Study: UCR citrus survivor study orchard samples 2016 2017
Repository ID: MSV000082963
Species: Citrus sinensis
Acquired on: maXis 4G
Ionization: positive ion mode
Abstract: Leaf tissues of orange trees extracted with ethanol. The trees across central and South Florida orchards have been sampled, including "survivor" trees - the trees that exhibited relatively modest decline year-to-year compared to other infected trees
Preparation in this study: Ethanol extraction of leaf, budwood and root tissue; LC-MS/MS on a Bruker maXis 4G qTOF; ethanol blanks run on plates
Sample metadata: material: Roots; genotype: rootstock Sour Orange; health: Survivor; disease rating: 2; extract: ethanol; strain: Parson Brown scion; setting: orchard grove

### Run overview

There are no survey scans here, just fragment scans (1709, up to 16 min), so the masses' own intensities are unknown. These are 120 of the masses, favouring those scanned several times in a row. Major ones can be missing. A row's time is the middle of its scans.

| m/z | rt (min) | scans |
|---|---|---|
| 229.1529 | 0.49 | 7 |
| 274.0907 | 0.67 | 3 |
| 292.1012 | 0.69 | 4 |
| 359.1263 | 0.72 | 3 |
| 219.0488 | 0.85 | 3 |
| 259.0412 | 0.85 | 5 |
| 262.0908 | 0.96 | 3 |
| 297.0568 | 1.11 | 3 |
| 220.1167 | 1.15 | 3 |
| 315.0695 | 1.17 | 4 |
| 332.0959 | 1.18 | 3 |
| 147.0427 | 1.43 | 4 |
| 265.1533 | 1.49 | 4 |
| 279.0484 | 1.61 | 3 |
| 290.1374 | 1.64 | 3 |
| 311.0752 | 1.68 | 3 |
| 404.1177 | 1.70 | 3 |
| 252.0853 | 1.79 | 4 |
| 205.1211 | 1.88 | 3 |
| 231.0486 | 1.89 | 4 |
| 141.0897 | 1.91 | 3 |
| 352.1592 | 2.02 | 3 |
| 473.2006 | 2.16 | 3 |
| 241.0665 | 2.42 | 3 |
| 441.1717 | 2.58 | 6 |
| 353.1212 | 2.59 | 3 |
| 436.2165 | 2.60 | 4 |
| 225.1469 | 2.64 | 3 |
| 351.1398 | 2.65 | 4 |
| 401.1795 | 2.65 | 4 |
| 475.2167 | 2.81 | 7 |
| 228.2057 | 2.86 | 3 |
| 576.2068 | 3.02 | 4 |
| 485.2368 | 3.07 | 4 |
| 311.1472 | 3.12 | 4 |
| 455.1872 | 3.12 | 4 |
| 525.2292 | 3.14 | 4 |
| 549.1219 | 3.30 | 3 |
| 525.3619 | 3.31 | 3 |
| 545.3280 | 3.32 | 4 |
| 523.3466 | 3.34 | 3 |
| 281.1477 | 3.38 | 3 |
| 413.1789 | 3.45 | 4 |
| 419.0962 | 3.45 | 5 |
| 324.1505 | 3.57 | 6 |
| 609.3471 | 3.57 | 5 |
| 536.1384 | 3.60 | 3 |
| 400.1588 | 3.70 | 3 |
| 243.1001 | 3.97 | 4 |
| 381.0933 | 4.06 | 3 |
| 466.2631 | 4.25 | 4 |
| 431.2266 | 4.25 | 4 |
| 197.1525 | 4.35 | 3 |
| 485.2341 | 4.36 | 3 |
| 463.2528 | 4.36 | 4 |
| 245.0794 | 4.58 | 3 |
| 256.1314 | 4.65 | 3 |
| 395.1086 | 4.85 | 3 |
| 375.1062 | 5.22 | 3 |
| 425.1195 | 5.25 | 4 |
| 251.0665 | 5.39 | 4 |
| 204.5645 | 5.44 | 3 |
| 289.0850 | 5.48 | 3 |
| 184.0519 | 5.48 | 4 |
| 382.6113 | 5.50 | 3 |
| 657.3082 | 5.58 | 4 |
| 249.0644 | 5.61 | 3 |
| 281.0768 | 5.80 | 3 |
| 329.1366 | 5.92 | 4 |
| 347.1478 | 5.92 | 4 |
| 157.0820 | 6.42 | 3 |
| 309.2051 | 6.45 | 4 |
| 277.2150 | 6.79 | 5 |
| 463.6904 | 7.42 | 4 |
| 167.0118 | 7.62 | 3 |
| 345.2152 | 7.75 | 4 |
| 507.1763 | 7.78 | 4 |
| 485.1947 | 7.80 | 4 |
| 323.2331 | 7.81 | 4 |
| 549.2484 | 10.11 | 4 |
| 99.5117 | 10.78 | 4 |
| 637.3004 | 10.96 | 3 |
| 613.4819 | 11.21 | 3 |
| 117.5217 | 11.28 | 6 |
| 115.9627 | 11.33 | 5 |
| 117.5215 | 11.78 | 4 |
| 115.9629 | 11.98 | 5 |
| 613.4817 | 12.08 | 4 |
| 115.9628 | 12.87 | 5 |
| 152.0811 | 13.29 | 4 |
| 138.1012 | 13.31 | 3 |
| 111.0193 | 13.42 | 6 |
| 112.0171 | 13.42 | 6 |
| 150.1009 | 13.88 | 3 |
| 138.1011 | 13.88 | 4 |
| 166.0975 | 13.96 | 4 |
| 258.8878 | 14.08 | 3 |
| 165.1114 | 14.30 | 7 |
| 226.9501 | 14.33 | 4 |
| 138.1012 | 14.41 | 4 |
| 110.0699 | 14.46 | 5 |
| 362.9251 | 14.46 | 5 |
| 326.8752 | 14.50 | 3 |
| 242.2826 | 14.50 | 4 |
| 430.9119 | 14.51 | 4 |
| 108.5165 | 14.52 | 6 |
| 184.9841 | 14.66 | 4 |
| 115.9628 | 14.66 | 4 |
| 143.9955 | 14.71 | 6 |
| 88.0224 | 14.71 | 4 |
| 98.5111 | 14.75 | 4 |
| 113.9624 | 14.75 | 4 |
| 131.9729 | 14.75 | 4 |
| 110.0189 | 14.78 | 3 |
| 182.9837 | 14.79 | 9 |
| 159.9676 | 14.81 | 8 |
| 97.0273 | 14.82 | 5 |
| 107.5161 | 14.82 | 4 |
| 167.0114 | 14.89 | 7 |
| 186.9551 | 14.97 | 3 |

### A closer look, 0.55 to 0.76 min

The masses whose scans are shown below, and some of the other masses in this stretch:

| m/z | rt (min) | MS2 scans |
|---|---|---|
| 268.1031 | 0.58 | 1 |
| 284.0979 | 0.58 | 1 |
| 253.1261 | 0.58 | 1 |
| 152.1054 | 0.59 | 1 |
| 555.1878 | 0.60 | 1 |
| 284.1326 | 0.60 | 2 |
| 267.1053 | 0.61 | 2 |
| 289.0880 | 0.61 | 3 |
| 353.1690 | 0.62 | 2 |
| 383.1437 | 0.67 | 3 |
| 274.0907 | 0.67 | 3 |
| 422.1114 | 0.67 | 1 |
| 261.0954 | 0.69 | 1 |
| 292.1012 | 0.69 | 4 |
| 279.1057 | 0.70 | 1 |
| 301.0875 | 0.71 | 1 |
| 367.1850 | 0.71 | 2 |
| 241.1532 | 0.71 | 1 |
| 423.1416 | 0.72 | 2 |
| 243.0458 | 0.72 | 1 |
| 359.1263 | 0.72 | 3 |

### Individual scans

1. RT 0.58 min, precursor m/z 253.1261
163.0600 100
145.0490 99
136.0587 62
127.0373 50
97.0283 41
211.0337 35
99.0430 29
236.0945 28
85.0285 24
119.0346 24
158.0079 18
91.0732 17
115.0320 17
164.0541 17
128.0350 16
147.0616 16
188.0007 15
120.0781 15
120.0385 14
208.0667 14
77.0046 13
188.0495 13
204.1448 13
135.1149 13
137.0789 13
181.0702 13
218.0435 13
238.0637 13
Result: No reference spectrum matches. No confident formula. Mass differences fit C6H10O5 to 91.0732. Fragments with one fitting formula: 97.0283 C5H5O2+.

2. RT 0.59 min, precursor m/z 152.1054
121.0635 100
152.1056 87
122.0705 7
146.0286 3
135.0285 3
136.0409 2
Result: Ion formula C9H14NO+; adduct and structure open.
Peak assignments:
152.1056 precursor
121.0635 C8H9O+ loss of CH5N

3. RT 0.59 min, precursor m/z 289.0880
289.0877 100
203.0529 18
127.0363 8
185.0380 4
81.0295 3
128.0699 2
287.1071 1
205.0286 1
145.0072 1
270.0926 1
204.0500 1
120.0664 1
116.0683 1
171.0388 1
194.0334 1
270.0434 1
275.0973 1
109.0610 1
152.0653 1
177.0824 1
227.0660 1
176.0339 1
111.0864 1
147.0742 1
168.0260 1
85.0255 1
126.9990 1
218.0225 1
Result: Likely formula C10H18O8 ([M+Na]+, ion C10H18NaO8+). A better scan would help confirm this.
Chance of each structure for C10H18O8 [M+Na]+:
CC(C)(OC1OC(CO)C(O)C(O)C1O)C(=O)O 0.17
something else 0.83
Peak assignments:
289.0877 precursor
203.0529 C8H11O6+
127.0363 C4H8NaO3+
81.0295 C3H6NaO+

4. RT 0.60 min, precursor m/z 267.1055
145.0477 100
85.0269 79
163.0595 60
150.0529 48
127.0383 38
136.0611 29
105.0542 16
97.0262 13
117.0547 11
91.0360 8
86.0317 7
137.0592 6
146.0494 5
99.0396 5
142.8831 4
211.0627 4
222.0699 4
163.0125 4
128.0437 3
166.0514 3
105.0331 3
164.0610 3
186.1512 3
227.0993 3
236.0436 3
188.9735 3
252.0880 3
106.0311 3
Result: Comes out with scan 3, and together they fit one molecule, C10H18O8, as [M+Na]+ there and [M+H]+ here. The ion is then C10H19O8+.
Peak assignments:
163.0595 C6H11O5+
145.0477 C6H9O4+
137.0592 C8H9O2+
127.0383 C6H7O3+
105.0542 C4H9O3+
85.0269 C4H5O2+

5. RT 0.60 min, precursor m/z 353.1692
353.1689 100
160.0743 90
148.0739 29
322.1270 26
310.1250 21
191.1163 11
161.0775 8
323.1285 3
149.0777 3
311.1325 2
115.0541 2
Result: [M+H]+ of C17H24N2O6; a weak lead is CNCCc1c[nH]c2ccc(OC3OC(CO)C(O)C(O)C3O)cc12 or something close to it. Likely class: Organooxygen compounds.
Peak assignments:
353.1689 precursor
322.1270 C16H20NO6+ loss of CH5N
310.1250 C15H20NO6+ loss of C2H5N
191.1163 C11H15N2O+
160.0743 C10H10NO+
148.0739 C9H10NO+

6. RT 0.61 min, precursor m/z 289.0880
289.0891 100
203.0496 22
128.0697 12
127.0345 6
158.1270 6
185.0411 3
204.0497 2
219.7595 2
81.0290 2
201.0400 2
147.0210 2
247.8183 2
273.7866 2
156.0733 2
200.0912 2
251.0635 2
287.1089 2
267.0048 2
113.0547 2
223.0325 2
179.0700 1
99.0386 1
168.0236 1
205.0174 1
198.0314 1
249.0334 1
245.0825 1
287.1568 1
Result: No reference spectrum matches. No confident formula. Fragments with one fitting formula: 128.0697 C6H10NO2+.

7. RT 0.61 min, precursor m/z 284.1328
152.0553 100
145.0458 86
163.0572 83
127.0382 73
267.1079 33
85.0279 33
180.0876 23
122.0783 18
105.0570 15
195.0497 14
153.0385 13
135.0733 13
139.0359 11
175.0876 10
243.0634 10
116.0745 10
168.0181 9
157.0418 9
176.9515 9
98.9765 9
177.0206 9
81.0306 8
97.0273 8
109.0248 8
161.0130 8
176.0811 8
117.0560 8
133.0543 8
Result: Appears at about the same time as scan 3, and together they fit one molecule, C10H18O8, as [M+Na]+ there and [M+NH4]+ here. That would make the ion C10H22NO8+.

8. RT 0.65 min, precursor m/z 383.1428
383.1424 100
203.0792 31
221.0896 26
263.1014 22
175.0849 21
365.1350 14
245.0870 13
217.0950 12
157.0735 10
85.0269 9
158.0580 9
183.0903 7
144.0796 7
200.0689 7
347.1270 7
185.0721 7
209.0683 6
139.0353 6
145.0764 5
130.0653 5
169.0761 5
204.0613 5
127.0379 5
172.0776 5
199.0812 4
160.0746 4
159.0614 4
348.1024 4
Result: Likely formula C17H22N2O8 ([M+H]+, ion C17H23N2O8+).
Peak assignments:
383.1424 precursor
263.1014 C13H15N2O4+
245.0870 C10H15NO6+•
221.0896 C11H13N2O3+
217.0950 C12H13N2O2+
209.0683 C13H9N2O+
203.0792 C11H11N2O2+
200.0689 C12H10NO2+
183.0903 C12H11N2+
175.0849 C10H11N2O+
160.0746 C10H10NO+
158.0580 C10H8NO+
144.0796 C10H10N+
127.0379 C6H7O3+
85.0269 C4H5O2+

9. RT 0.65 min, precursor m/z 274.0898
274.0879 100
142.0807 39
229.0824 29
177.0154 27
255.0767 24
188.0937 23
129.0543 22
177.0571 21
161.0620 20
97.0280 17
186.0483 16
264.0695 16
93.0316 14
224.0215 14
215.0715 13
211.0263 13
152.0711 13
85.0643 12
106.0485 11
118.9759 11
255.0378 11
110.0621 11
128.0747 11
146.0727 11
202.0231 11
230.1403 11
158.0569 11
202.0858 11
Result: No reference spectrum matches. No confident formula. Fragments with one fitting formula: 129.0543 C6H9O3+, 106.0485 C3H8NO3+, 97.0280 C5H5O2+, 85.0643 C5H9O+.

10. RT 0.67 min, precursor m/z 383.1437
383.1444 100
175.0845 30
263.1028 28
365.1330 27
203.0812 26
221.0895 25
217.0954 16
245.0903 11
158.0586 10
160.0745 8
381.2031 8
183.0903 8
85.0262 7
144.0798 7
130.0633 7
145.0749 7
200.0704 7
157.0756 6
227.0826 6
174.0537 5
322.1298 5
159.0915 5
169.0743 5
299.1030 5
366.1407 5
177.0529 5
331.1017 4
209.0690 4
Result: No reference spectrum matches. No confident formula. Mass differences fit H2O to 365.1330, C6H12O6 to 203.0812. Fragments with one fitting formula: 145.0749 C9H9N2+, 144.0798 C10H10N+.

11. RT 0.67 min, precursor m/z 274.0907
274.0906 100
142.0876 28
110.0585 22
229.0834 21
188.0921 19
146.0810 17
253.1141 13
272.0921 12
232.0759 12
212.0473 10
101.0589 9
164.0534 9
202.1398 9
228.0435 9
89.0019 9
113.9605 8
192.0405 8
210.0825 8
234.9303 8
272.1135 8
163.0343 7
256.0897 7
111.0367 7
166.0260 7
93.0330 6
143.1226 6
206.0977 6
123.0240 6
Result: Ion formula probably C11H16NO7+. Another ion of the same compound would help confirm this.

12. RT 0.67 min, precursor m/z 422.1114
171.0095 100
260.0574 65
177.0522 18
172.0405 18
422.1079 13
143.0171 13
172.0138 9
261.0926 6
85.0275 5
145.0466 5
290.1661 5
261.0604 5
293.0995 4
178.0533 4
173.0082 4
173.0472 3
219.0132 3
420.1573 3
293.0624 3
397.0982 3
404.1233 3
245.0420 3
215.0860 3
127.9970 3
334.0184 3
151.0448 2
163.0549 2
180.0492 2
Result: Likely formula C16H23NO10S ([M+H]+, ion C16H24NO10S+).
Peak assignments:
422.1079 precursor
293.0995 C15H17O6+
261.0926 C15H17O2S+
260.0574 C10H14NO5S+
172.0405 C7H10NO2S+
171.0095 C7H7O3S+
85.0275 C4H5O2+

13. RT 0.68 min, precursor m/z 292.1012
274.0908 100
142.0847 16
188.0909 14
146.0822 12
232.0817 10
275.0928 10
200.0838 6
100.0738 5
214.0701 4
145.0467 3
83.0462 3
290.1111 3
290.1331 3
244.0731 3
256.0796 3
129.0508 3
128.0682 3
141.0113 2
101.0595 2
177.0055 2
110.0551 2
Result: Ion formula probably C11H18NO8+. A better scan would help confirm this.
Chance of each structure:
5-N-Acetyl-2-deoxy-2,3-didehydro-neuraminic acid, CC(=O)NC1C(O)C=C(C(=O)O)OC1C(O)C(O)CO as [M+H]+ 0.23
N-acetylneuraminate, CC(=O)NC1C(O)CC(O)(C(=O)O)OC1C(O)C(O)CO as [M+H-H2O]+ 0.12
N-acetyl-2,7-anhydro-alpha-neuraminic acid, CC(=O)NC1C(O)CC2(C(=O)O)OC(C(O)CO)C1O2 as [M+H]+ 0.04
something else 0.61
Peak assignments:
274.0908 C11H16NO7+ loss of H2O
214.0701 C9H12NO5+ loss of C2H6O3
188.0909 C8H14NO4+
142.0847 C7H12NO2+

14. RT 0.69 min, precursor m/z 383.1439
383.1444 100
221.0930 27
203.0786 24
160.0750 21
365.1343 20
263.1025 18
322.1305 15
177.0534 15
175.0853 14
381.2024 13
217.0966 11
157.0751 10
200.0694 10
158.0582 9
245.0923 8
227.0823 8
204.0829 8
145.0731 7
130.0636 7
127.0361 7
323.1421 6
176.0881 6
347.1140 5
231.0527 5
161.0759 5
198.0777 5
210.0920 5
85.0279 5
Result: Ion formula probably C18H19N6O4+.
Peak assignments:
383.1444 precursor
365.1343 C18H17N6O3+ loss of H2O
263.1025 C14H11N6+
245.0923 C16H11N3+•
221.0930 C14H11N3+•
203.0786 C9H9N5O+•
200.0694 C12H10NO2+
198.0777 C12H10N2O+•
177.0534 C10H9O3+
175.0853 C10H11N2O+
160.0750 C10H10NO+
158.0582 C10H8NO+
157.0751 C10H9N2+
130.0636 C9H8N+
85.0279 C4H5O2+

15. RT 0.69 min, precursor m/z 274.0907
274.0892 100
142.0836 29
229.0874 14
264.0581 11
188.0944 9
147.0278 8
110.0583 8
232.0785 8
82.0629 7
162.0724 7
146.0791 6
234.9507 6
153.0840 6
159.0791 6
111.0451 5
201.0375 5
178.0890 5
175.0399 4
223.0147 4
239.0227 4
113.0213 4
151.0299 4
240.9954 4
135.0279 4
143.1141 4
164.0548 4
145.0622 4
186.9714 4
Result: Ion formula probably C11H16NO7+. Another ion of the same compound would help confirm this.

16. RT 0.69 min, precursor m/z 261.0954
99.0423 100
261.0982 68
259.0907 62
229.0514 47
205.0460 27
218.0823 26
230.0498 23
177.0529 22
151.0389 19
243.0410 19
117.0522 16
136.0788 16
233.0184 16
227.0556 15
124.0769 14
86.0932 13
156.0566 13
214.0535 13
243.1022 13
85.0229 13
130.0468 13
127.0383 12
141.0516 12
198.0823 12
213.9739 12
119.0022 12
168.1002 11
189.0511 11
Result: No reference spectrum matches. No confident formula. Mass differences fit C6H10O5 to 99.0423. Fragments with one fitting formula: 127.0383 C6H7O3+.

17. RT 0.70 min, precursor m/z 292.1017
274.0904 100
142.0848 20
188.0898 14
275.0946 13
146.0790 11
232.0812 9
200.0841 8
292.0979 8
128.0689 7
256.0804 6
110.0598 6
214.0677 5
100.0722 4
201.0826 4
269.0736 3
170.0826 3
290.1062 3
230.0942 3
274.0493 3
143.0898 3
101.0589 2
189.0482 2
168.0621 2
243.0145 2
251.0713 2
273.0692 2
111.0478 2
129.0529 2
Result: Ion formula probably C11H18NO8+. A better scan would help confirm this.
Chance of each structure:
5-N-Acetyl-2-deoxy-2,3-didehydro-neuraminic acid, CC(=O)NC1C(O)C=C(C(=O)O)OC1C(O)C(O)CO as [M+H]+ 0.23
N-acetylneuraminate, CC(=O)NC1C(O)CC(O)(C(=O)O)OC1C(O)C(O)CO as [M+H-H2O]+ 0.12
N-acetyl-2,7-anhydro-alpha-neuraminic acid, CC(=O)NC1C(O)CC2(C(=O)O)OC(C(O)CO)C1O2 as [M+H]+ 0.04
something else 0.61
Peak assignments:
292.0979 precursor
274.0904 C11H16NO7+ loss of H2O
256.0804 C11H14NO6+ loss of 2 H2O
188.0898 C8H14NO4+
142.0848 C7H12NO2+
128.0689 C6H10NO2+
110.0598 C6H8NO+

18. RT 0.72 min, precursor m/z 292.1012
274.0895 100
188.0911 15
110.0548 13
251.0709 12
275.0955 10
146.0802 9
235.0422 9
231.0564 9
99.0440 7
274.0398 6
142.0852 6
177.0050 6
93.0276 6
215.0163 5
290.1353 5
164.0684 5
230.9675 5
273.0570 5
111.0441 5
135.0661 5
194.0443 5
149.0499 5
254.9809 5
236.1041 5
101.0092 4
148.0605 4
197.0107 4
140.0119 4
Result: Likely formula C11H17NO8 ([M+H]+, ion C11H18NO8+).
Chance of each structure:
5-N-Acetyl-2-deoxy-2,3-didehydro-neuraminic acid, CC(=O)NC1C(O)C=C(C(=O)O)OC1C(O)C(O)CO as [M+H]+ 0.32
N-acetylneuraminate, CC(=O)NC1C(O)CC(O)(C(=O)O)OC1C(O)C(O)CO as [M+H-H2O]+ 0.17
N-acetyl-2,7-anhydro-alpha-neuraminic acid, CC(=O)NC1C(O)CC2(C(=O)O)OC(C(O)CO)C1O2 as [M+H]+ 0.05
something else 0.46
Peak assignments:
274.0895 C11H16NO7+ loss of H2O
235.0422 C8H11O8+ loss of C3H7N
215.0163 C8H7O7+
188.0911 C8H14NO4+
164.0684 C9H10NO2+
146.0802 C6H12NO3+
142.0852 C7H12NO2+
111.0441 C6H7O2+
99.0440 C5H7O2+

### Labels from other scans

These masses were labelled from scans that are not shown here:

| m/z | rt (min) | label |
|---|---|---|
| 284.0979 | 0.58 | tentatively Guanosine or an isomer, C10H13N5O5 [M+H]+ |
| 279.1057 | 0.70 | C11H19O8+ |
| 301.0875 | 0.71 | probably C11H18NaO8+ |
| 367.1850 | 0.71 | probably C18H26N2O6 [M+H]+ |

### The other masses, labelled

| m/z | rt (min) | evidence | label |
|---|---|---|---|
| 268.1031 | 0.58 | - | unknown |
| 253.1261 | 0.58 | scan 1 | unknown |
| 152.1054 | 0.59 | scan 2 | C9H14NO+ |
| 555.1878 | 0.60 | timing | probably [2M+Na]+ of the molecule that gives 289.0880 (C10H18O8) |
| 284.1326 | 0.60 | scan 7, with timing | probably [M+NH4]+ of the molecule that gives 289.0880 (C10H18O8) |
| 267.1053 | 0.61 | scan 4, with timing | probably [M+H]+ of the molecule that gives 289.0880 (C10H18O8) |
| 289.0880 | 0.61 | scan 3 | probably C10H18O8 [M+Na]+ |
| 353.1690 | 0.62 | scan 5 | tentatively CNCCc1c[nH]c2ccc(OC3OC(CO)C(O)C(O)C3O)cc12 or an isomer, C17H24N2O6 [M+H]+ |
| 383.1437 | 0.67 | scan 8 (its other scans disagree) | probably C17H22N2O8 [M+H]+ |
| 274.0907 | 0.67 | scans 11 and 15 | tentatively C11H16NO7+ |
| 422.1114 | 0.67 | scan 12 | probably C16H23NO10S [M+H]+ |
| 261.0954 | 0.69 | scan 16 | unknown |
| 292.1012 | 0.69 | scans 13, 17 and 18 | probably C11H17NO8 [M+H]+ |
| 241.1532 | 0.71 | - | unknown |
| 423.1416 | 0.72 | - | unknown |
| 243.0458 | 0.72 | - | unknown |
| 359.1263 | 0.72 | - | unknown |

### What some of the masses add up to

- At 0.61 min, 4 masses probably come from one molecule, C10H18O8: 289.0880 [M+Na]+, 267.1053 [M+H]+, 284.1326 [M+NH4]+ and 555.1878 [2M+Na]+.